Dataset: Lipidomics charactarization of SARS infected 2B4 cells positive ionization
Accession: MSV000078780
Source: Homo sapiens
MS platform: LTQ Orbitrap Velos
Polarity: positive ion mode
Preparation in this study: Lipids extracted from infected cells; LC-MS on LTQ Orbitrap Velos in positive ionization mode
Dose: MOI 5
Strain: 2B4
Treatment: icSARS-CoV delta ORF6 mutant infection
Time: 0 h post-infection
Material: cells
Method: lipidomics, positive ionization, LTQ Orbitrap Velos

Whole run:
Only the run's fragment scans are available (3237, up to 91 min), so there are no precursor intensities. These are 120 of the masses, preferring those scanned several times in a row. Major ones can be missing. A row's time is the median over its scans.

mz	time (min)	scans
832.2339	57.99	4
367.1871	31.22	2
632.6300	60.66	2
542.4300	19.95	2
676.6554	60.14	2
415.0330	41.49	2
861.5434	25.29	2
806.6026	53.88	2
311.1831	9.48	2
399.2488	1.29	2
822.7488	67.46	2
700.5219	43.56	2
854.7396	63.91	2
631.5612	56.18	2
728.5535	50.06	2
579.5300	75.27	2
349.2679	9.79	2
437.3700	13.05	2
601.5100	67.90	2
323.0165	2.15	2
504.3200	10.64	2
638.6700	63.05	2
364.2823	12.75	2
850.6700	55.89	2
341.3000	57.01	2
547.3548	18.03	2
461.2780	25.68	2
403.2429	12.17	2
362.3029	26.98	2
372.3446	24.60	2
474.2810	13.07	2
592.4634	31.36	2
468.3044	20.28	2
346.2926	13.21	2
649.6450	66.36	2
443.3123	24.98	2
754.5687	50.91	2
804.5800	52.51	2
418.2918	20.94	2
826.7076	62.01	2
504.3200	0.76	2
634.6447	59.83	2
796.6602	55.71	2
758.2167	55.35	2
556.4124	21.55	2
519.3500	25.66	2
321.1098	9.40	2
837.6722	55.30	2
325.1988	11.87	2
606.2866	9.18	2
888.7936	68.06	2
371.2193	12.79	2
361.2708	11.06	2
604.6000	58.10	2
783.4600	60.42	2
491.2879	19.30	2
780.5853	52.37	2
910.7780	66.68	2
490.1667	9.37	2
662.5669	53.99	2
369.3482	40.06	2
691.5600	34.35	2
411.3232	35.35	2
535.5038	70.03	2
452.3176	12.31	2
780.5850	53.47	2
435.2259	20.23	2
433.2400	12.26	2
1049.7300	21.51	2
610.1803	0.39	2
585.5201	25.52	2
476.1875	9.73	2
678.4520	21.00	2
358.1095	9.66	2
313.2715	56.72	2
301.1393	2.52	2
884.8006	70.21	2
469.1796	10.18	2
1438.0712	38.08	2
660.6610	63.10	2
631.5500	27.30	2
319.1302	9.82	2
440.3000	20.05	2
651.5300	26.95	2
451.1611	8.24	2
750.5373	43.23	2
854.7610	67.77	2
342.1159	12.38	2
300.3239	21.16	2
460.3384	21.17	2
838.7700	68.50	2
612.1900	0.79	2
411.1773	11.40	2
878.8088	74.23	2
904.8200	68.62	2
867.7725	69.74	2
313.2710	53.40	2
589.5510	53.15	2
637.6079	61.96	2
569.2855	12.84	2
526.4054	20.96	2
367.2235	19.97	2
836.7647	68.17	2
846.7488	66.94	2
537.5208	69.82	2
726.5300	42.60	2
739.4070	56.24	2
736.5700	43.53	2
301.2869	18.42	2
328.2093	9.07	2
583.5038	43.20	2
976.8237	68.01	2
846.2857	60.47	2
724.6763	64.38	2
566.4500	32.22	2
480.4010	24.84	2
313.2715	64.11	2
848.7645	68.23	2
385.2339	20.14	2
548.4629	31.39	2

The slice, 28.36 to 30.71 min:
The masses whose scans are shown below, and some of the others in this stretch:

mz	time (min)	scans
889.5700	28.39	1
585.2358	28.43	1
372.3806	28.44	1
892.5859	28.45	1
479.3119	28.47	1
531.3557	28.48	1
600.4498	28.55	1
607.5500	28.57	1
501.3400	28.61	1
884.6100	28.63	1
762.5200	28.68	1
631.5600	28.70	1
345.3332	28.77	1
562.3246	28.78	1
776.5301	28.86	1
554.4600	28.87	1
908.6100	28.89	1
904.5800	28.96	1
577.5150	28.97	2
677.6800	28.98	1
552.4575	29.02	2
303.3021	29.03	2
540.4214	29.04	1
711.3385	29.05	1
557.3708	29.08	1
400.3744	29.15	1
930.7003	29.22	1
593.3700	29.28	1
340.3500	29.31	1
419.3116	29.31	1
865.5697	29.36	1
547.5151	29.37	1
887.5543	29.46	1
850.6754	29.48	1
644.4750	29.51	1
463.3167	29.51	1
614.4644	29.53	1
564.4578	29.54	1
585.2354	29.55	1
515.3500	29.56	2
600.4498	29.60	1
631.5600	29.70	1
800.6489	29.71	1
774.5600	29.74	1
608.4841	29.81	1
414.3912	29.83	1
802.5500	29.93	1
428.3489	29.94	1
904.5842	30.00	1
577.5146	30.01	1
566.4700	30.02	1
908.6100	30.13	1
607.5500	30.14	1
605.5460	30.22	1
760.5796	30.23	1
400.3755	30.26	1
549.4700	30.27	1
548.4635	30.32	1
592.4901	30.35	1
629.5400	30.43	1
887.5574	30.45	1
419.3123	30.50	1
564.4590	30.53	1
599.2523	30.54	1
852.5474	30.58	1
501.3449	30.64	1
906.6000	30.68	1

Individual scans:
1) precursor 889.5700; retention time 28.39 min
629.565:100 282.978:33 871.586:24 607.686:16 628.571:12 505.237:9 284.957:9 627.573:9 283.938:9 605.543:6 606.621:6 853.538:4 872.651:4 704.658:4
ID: Tentatively the lipid PI 38:3 (C47H85O13P, [M+H]+). A better scan would help confirm this. (p = 0.69).
Peak formulas, by exact mass:
  m/z 629.565 C38H77O6+
  m/z 505.237 C20H42O12P+

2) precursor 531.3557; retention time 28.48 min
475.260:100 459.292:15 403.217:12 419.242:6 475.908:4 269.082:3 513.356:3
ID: Best ion formula, uncertain: C32H52O4P+. A better scan would help confirm this. Much of the strong signal is not assigned to this ion.

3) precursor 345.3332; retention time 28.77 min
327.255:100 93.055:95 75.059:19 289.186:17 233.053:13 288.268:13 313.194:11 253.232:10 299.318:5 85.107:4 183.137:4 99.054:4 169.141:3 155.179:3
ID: Best ion formula, uncertain: C21H45O3+. Much of the strong signal is not assigned to this ion.

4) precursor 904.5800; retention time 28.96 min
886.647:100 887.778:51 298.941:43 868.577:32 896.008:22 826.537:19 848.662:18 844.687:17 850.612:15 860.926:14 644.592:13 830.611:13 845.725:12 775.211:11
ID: Best ion formula, uncertain: C47H87NO13P+. A better scan would help confirm this. Much of the strong signal is not assigned to this ion.

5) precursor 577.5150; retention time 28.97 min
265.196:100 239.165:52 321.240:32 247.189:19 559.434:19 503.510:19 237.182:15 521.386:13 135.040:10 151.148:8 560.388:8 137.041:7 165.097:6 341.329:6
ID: The ion is C37H69O4+. A better scan would help confirm this.

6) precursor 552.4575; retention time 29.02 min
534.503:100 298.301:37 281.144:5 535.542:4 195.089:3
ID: Best ion formula, uncertain: C33H62NO5+. A better scan would help confirm this.

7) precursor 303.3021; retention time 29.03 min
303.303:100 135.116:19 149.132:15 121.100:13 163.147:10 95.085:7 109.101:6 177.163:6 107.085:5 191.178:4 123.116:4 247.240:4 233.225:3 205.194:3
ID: The ion is C22H39+. (p = 1.00).
Candidates for C22H38 [M+H]+, with the chance of each:
  CCC=CCC=CCC=CCC=CCCCCCCCCC (in silico), p=0.11
  not listed, p=0.89
Peak formulas, by exact mass:
  m/z 303.303 C22H39+ precursor
  m/z 247.240 C18H31+ (C4H8 lost)
  m/z 233.225 C17H29+ (C5H10 lost)
  m/z 205.194 C15H25+ (C7H14 lost)
  m/z 191.178 C14H23+
  m/z 177.163 C13H21+
  m/z 163.147 C12H19+
  m/z 149.132 C11H17+
  m/z 135.116 C10H15+
  m/z 123.116 C9H15+
  m/z 121.100 C9H13+
  m/z 109.101 C8H13+
  m/z 107.085 C8H11+
  m/z 95.085 C7H11+

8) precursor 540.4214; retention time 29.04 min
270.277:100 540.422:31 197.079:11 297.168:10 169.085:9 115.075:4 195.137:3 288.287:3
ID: Best ion formula, uncertain: C31H58NO6+. A better scan would help confirm this. (p = 0.81).
Peak formulas, by exact mass:
  m/z 540.422 C31H58NO6+ precursor
  m/z 297.168 C16H25O5+
  m/z 270.277 C17H36NO+
  m/z 197.079 C10H13O4+
  m/z 169.085 C9H13O3+

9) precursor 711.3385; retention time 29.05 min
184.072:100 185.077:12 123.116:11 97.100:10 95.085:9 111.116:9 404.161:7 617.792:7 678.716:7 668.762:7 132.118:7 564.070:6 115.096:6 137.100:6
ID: Small ions: 123.116 C9H15+, 111.116 C8H15+, 97.100 C7H13+, 95.085 C7H11+.

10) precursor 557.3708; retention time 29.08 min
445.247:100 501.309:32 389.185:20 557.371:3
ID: Ranked ion formulas (unconfirmed): C34H54O4P+ 0.41. Mass differences fit C4H8 to 501.309.

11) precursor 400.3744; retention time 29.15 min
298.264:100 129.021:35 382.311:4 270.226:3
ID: Best ion formula, uncertain: C24H50NO3+. A better scan would help confirm this.

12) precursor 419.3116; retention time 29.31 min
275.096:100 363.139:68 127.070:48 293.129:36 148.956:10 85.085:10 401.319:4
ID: Best ion formula, uncertain: C26H43O4+. A better scan would help confirm this. Much of the strong signal is not assigned to this ion.

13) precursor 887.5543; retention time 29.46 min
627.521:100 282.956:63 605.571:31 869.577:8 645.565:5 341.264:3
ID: Likely formula C45H85O13P ([M+Na]+, ion C45H85NaO13P+). A better scan would help confirm this. (p = 0.91)

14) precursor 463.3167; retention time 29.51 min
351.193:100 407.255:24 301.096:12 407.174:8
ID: Ranked ion formulas (unconfirmed): C31H43O3+ 0.67. Under C31H43O3+: assigned ions: 407.255 C27H35O3+, 351.193 C23H27O3+. Mass differences fit C4H8 to 407.255.

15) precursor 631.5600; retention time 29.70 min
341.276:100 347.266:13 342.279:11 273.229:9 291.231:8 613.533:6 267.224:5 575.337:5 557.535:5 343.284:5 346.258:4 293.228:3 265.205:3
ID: The ion is C41H75O4+. A better scan would help confirm this. Much of the strong signal is not assigned to this ion.

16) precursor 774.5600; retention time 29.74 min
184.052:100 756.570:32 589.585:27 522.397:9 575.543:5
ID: Probably PS O-36:2, C42H80NO9P, as [M+H]+. A better scan would help confirm this. (p = 0.71)

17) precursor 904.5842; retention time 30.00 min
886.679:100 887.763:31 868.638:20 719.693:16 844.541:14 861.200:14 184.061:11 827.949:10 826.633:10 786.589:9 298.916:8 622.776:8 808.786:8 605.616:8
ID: Best ion formula, uncertain: C47H87NO13P+. Much of the strong signal is not assigned to this ion.

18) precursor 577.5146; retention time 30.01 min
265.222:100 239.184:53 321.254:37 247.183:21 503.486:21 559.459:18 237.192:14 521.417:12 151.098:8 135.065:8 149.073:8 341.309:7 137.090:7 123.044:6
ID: The ion is C37H69O4+. A better scan would help confirm this.

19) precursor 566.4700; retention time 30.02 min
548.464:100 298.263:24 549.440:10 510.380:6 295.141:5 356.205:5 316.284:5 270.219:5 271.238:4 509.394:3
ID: Tentatively the lipid Cer 34:3;O4 (C34H63NO5, [M+H]+). (p = 0.61).
Peak formulas, by exact mass:
  m/z 548.464 C34H62NO4+ (H2O lost)
  m/z 298.263 C22H34+•
  m/z 270.219 C19H28N+

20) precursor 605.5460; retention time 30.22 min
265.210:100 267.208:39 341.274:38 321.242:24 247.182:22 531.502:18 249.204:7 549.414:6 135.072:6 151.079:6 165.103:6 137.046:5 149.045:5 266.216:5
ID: Best ion formula, uncertain: C39H73O4+.

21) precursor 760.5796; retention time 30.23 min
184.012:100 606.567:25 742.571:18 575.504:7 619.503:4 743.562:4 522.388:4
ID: Best ion formula, uncertain: C42H83NO8P+. A better scan would help confirm this. (p = 0.77).
Peak formulas, by exact mass:
  m/z 742.571 C42H81NO7P+ (H2O lost)
  m/z 619.503 C35H72O6P+

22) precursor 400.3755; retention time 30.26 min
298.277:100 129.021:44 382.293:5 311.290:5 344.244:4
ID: Best ion formula, uncertain: C24H50NO3+.

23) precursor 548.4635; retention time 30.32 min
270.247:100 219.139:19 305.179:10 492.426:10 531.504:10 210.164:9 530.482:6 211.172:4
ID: Best ion formula, uncertain: C34H62NO4+. A better scan would help confirm this.

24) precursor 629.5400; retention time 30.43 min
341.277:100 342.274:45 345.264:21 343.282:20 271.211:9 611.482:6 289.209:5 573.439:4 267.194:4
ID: Ranked ion formulas (unconfirmed): C36H73N2O6+ 0.14.

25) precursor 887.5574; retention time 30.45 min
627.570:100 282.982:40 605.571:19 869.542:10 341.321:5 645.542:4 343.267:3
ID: Best ion formula, uncertain: C47H84O13P+. A better scan would help confirm this.

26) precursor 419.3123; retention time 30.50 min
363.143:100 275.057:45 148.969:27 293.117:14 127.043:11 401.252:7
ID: The ion is C26H43O4+. A better scan would help confirm this. Much of the strong signal is not assigned to this ion.

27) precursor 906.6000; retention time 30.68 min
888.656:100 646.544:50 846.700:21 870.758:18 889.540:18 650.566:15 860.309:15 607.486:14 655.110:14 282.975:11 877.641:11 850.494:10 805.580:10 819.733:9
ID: Best ion formula, uncertain: C47H89NO13P+. Much of the strong signal is not assigned to this ion.

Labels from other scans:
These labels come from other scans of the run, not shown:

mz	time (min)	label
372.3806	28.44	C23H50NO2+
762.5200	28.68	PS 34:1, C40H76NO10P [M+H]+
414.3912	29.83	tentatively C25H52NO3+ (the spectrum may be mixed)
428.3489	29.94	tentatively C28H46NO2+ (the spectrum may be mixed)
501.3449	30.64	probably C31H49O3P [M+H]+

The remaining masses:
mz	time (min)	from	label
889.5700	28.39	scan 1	tentatively PI 38:3, C47H85O13P [M+H]+
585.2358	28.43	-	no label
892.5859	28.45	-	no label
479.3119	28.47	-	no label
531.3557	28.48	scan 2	tentatively C32H52O4P+ (the spectrum may be mixed)
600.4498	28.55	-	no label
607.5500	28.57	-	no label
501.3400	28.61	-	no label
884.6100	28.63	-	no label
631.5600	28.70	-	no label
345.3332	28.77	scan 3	tentatively C21H45O3+ (the spectrum may be mixed)
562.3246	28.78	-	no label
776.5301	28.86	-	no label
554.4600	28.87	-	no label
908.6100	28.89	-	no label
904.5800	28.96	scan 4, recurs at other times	tentatively C47H87NO13P+ (the spectrum may be mixed) (perhaps background, or a peak's tail)
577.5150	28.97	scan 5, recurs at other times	probably C37H69O4+ (perhaps background, or a peak's tail)
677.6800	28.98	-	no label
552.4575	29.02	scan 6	tentatively C33H62NO5+
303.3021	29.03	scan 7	C22H39+
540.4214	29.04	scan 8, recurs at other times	tentatively C31H58NO6+ (perhaps background, or a peak's tail)
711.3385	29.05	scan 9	no label
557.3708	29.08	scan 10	no label
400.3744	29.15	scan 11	tentatively C24H50NO3+
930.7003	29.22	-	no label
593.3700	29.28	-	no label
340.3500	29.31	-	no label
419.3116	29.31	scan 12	tentatively C26H43O4+ (the spectrum may be mixed)
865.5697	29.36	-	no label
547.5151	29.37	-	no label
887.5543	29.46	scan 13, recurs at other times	probably C45H85O13P [M+Na]+ (perhaps background, or a peak's tail)
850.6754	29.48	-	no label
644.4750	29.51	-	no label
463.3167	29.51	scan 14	no label
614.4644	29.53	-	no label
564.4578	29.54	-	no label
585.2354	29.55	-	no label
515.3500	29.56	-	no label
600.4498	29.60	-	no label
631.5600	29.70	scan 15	probably C41H75O4+ (the spectrum may be mixed)
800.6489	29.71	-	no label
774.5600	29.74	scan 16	likely PS O-36:2, C42H80NO9P [M+H]+
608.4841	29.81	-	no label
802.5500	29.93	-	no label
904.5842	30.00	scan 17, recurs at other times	tentatively C47H87NO13P+ (the spectrum may be mixed) (perhaps background, or a peak's tail)
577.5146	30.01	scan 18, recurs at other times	probably C37H69O4+ (perhaps background, or a peak's tail)
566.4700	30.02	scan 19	tentatively Cer 34:3;O4, C34H63NO5 [M+H]+
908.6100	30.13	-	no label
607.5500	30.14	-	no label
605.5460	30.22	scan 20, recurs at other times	tentatively C39H73O4+ (perhaps background, or a peak's tail)
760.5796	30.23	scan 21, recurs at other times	tentatively C42H83NO8P+ (perhaps background, or a peak's tail)
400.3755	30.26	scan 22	tentatively C24H50NO3+
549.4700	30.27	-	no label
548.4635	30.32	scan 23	tentatively C34H62NO4+
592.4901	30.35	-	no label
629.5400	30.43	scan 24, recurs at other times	no label (perhaps background, or a peak's tail)
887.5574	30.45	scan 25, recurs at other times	tentatively C47H84O13P+ (perhaps background, or a peak's tail)
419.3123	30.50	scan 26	probably C26H43O4+ (the spectrum may be mixed)
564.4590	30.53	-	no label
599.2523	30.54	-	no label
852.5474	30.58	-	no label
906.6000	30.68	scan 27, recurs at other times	tentatively C47H89NO13P+ (the spectrum may be mixed) (perhaps background, or a peak's tail)